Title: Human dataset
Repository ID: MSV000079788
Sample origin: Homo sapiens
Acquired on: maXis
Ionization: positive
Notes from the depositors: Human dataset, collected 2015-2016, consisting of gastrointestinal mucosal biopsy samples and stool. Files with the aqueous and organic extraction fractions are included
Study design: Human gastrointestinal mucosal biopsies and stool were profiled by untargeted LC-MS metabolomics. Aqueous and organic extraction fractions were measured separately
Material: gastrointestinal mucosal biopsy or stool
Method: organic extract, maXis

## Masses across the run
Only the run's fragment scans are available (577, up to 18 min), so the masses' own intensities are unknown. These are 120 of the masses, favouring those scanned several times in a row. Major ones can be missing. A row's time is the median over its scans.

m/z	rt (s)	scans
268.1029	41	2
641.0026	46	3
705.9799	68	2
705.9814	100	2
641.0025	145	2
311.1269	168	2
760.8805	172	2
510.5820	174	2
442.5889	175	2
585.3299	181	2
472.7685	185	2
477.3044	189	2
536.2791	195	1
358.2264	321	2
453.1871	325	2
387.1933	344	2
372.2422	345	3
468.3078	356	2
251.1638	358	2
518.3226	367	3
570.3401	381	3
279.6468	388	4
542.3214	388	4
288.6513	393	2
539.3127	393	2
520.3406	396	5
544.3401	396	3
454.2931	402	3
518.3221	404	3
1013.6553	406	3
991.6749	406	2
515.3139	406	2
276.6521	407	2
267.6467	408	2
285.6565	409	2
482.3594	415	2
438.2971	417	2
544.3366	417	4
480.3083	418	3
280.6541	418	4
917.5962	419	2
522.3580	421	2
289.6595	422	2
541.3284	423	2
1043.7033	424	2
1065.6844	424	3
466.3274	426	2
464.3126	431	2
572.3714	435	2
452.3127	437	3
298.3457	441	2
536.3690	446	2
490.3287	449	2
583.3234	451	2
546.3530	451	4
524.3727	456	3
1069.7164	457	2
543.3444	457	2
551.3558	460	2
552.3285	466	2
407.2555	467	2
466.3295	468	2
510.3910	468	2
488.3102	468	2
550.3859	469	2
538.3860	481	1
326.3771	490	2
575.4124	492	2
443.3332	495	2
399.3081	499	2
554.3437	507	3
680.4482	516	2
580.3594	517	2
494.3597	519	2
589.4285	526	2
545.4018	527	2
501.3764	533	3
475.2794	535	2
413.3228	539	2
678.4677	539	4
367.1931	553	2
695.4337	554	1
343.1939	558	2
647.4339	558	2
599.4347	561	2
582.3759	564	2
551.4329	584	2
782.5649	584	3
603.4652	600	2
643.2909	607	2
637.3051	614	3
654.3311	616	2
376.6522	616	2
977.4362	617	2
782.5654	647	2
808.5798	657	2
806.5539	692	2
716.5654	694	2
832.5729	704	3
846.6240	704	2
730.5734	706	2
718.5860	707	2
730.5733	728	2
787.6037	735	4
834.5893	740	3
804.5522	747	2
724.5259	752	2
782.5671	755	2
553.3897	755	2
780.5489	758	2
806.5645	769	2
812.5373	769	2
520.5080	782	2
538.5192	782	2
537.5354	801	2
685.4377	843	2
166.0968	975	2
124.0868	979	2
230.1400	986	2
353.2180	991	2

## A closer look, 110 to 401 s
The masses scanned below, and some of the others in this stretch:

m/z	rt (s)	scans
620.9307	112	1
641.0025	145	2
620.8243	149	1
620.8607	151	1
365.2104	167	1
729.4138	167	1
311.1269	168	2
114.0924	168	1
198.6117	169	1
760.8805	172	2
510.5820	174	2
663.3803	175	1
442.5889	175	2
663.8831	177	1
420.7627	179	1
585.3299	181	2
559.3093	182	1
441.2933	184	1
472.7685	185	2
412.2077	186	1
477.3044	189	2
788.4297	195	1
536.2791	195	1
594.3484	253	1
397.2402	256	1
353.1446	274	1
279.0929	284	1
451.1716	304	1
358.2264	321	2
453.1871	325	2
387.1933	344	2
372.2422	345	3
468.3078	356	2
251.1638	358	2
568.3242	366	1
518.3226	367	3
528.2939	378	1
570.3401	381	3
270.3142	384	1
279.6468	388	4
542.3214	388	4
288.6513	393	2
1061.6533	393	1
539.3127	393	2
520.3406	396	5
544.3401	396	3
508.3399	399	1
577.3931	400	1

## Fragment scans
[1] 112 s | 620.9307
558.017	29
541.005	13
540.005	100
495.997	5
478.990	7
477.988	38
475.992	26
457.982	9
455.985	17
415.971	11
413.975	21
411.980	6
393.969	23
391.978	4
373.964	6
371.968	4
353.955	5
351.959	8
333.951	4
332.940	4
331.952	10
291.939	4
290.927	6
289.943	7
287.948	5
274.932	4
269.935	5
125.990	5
Reads as inorganic or metal-containing ion. Estimated probability 0.80.

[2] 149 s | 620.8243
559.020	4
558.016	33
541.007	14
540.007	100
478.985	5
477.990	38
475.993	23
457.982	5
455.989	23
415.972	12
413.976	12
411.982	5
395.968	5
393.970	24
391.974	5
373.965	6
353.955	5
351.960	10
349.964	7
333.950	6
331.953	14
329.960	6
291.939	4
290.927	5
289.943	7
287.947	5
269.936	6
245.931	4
Reads as inorganic or metal-containing ion. Estimated probability 0.80.

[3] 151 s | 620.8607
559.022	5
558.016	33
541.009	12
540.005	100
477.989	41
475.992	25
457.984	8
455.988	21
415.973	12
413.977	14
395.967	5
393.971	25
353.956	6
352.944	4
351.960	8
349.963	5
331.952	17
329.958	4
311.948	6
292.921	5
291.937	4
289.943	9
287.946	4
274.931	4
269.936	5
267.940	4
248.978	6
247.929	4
Reads as inorganic or metal-containing ion. Estimated probability 0.80.

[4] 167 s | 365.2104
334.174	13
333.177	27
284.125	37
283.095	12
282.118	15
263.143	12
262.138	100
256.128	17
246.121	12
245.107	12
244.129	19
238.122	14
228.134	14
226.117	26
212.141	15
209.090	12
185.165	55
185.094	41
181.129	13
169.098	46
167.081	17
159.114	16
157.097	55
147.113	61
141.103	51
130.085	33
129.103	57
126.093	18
By mass alone: 141.103 C7H13N2O+, 129.103 C6H13N2O+.

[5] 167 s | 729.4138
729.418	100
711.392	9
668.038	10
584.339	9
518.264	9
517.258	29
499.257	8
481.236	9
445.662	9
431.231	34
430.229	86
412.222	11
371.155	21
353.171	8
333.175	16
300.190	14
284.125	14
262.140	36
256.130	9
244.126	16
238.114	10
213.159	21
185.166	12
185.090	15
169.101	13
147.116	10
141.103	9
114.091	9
Likely formula C32H56N8O11 ([M+H]+, ion C32H57N8O11+). Estimated probability 0.74.
Peak assignments: m/z 729.418 C32H57N8O11+ (precursor); m/z 244.126 C5H18N5O6+; m/z 238.114 C6H16N5O5+; m/z 213.159 C11H21N2O2+; m/z 169.101 C13H13+; m/z 147.116 C11H15+; m/z 114.091 C6H12NO+

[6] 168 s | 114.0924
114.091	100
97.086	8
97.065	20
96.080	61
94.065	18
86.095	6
Likely formula C6H11NO ([M+H]+, ion C6H12NO+). Estimated probability 0.84.
Peak assignments: m/z 114.091 C6H12NO+ (precursor); m/z 97.065 C6H9O+ (NH3 lost); m/z 96.080 C6H10N+ (H2O lost); m/z 86.095 C5H12N+ (CO lost)

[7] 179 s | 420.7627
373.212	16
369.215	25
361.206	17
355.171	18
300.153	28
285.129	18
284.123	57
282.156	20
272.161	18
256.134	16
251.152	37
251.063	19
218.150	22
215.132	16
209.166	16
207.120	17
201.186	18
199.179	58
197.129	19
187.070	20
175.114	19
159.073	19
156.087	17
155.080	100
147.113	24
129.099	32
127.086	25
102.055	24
By mass alone: 102.055 C4H8NO2+.

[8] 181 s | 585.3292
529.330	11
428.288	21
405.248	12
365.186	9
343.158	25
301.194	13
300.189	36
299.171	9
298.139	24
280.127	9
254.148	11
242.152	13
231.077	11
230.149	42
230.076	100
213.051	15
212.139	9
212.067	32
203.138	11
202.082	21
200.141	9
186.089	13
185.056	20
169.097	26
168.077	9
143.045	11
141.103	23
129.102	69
By mass alone: 141.103 C7H13N2O+.

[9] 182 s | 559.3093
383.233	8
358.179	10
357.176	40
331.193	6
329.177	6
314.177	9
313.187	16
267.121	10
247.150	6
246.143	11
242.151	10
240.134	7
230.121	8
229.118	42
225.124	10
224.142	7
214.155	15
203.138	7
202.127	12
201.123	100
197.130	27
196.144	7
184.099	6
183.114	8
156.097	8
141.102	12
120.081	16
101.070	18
Likely formula C24H42N6O9 ([M+H]+, ion C24H43N6O9+). Estimated probability 0.70.
Peak assignments: m/z 357.176 C15H25N4O6+; m/z 331.193 C9H27N6O7+; m/z 329.177 C9H25N6O7+; m/z 247.150 C8H19N6O3+; m/z 246.143 C10H20N3O4+; m/z 240.134 C11H18N3O3+; m/z 225.124 C11H17N2O3+; m/z 224.142 C16H18N+; m/z 214.155 C10H20N3O2+; m/z 203.138 C9H19N2O3+; m/z 201.123 C9H17N2O3+; m/z 197.130 C15H17+; m/z 196.144 C10H18N3O+; m/z 141.102 C7H13N2O+; m/z 120.081 C8H10N+; m/z 101.070 C4H9N2O+

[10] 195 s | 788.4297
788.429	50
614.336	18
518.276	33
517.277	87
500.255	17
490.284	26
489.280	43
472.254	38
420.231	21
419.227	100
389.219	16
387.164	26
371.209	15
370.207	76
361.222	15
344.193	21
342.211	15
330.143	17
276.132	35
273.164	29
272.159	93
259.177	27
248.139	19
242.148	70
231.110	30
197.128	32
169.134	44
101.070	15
Ion formula probably C37H58N9O10+. Estimated probability 0.53.
Peak assignments: m/z 788.429 C37H58N9O10+ (precursor); m/z 259.177 C11H23N4O3+; m/z 248.139 C13H18N3O2+; m/z 197.128 C10H17N2O2+; m/z 169.134 C9H17N2O+; m/z 101.070 C4H9N2O+

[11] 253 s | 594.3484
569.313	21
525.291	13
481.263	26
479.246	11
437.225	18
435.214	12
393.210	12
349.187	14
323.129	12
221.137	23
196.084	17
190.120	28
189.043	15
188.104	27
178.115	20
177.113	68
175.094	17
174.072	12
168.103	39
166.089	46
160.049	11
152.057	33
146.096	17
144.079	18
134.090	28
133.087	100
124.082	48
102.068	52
By mass alone: 168.103 C9H14NO2+, 146.096 C10H12N+.

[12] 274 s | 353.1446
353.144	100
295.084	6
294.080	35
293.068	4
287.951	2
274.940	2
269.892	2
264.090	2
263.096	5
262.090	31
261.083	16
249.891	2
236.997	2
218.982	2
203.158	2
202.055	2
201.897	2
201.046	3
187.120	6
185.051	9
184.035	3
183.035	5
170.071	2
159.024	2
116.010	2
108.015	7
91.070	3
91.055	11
Ion formula C25H22P+; adduct and structure open.

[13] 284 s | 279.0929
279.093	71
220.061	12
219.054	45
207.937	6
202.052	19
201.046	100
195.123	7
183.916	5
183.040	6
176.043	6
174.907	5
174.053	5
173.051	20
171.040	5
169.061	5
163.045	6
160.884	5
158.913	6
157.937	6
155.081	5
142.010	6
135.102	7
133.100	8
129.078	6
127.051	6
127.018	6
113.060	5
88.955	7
Tentatively Triphenylphosphine oxide, O=P(c1ccccc1)(c1ccccc1)c1ccccc1 (C18H15OP, [M+H]+). Estimated probability 0.58. Class: Benzene and substituted derivatives.
Peak assignments: m/z 279.093 C18H16OP+ (precursor); m/z 201.046 C12H10OP+ (C6H6 lost)
Candidates for C18H15OP [M+H]+, with the chance of each: Triphenylphosphine oxide, O=P(c1ccccc1)(c1ccccc1)c1ccccc1: 58%; something else: 42%

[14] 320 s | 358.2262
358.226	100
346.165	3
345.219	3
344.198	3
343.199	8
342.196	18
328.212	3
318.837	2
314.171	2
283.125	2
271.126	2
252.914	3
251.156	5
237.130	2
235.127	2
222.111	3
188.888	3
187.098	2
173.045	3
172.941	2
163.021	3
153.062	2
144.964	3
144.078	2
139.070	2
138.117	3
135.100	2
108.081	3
Ion formula probably C24H28N3+.

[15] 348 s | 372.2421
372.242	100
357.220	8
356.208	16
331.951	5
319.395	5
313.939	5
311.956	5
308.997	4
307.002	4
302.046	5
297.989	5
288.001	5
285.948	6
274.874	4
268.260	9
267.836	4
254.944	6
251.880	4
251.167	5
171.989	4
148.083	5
Ion formula probably C25H30N3+.

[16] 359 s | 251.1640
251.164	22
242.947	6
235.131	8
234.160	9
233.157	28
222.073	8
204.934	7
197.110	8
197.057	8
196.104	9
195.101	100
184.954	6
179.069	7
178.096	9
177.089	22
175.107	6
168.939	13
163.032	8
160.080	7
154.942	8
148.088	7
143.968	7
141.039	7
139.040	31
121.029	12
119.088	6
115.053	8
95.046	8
Likely formula C15H22O3 ([M+H]+, ion C15H23O3+). Estimated probability 0.76.
Peak assignments: m/z 251.164 C15H23O3+ (precursor); m/z 235.131 C14H19O3+ (CH4 lost); m/z 195.101 C11H15O3+ (C4H8 lost); m/z 179.069 C10H11O3+ (C5H12 lost); m/z 177.089 C11H13O2+ (C4H10O lost); m/z 121.029 C7H5O2+; m/z 115.053 C9H7+

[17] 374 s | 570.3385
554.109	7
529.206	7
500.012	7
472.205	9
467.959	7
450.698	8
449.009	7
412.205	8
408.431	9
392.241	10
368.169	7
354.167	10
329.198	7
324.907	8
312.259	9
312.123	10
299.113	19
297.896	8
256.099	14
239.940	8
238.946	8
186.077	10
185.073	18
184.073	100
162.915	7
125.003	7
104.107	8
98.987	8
By mass alone: 104.107 C5H14NO+. Candidate ion formulas, none certain: C26H53NO10P+, score 0.17.

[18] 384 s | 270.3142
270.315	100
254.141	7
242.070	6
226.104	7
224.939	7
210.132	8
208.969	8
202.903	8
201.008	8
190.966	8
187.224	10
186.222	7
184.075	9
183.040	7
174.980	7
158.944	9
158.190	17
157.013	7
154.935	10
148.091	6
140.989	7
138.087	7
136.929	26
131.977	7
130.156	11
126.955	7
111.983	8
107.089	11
By mass alone: 158.190 C10H24N+.

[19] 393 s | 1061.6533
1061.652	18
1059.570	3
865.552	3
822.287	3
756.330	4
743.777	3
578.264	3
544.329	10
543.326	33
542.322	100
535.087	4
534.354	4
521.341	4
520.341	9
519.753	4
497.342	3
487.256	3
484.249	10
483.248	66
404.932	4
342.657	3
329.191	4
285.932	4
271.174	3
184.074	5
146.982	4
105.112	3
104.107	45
Ion formula probably C52H100N2NaO14P2+. Much of the strong signal is not assigned to this ion.

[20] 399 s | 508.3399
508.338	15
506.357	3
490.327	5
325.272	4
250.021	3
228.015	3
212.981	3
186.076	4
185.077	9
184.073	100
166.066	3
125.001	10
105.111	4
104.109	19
Probably LPC 17:1, C25H50NO7P, as [M+H]+. Estimated probability 0.76.
Peak assignments: m/z 508.338 C25H51NO7P+ (precursor); m/z 490.327 C25H49NO6P+ (H2O lost); m/z 125.001 C2H6O4P+

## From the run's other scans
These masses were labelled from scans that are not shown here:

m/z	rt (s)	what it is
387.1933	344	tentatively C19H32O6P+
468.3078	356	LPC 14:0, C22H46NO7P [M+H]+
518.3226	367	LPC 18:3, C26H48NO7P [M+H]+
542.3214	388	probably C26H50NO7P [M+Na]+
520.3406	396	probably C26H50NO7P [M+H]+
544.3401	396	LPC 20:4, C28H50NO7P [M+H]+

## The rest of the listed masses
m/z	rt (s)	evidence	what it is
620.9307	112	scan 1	probably an inorganic or metal-containing ion
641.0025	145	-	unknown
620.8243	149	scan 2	probably an inorganic or metal-containing ion
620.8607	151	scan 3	probably an inorganic or metal-containing ion
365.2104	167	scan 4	unknown
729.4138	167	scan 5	probably C32H56N8O11 [M+H]+
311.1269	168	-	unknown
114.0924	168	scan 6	probably C6H11NO [M+H]+
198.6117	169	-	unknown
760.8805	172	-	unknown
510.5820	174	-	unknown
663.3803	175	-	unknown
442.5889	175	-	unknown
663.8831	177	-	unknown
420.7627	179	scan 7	unknown
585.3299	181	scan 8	unknown
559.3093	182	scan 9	probably C24H42N6O9 [M+H]+
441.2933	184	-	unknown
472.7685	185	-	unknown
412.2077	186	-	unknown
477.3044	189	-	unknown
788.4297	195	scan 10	tentatively C37H58N9O10+
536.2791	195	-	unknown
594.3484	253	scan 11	unknown
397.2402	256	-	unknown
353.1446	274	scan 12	probably C25H22P+
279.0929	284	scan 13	tentatively Triphenylphosphine oxide, C18H15OP [M+H]+, usually a lab contaminant
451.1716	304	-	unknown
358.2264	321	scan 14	tentatively C24H28N3+
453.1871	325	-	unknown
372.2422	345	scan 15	tentatively C25H30N3+
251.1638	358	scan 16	probably C15H22O3 [M+H]+
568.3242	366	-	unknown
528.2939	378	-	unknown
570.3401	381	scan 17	unknown
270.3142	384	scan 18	unknown
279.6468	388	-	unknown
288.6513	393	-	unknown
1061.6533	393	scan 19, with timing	probably [2M+Na]+ of the molecule that gives 520.3406 (C26H50NO7P)
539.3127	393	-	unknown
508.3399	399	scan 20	likely LPC 17:1, C25H50NO7P [M+H]+
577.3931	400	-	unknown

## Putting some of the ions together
- At 396 s, 2 masses probably come from one molecule, C26H50NO7P: 520.3406 [M+H]+ and 1061.6533 [2M+Na]+.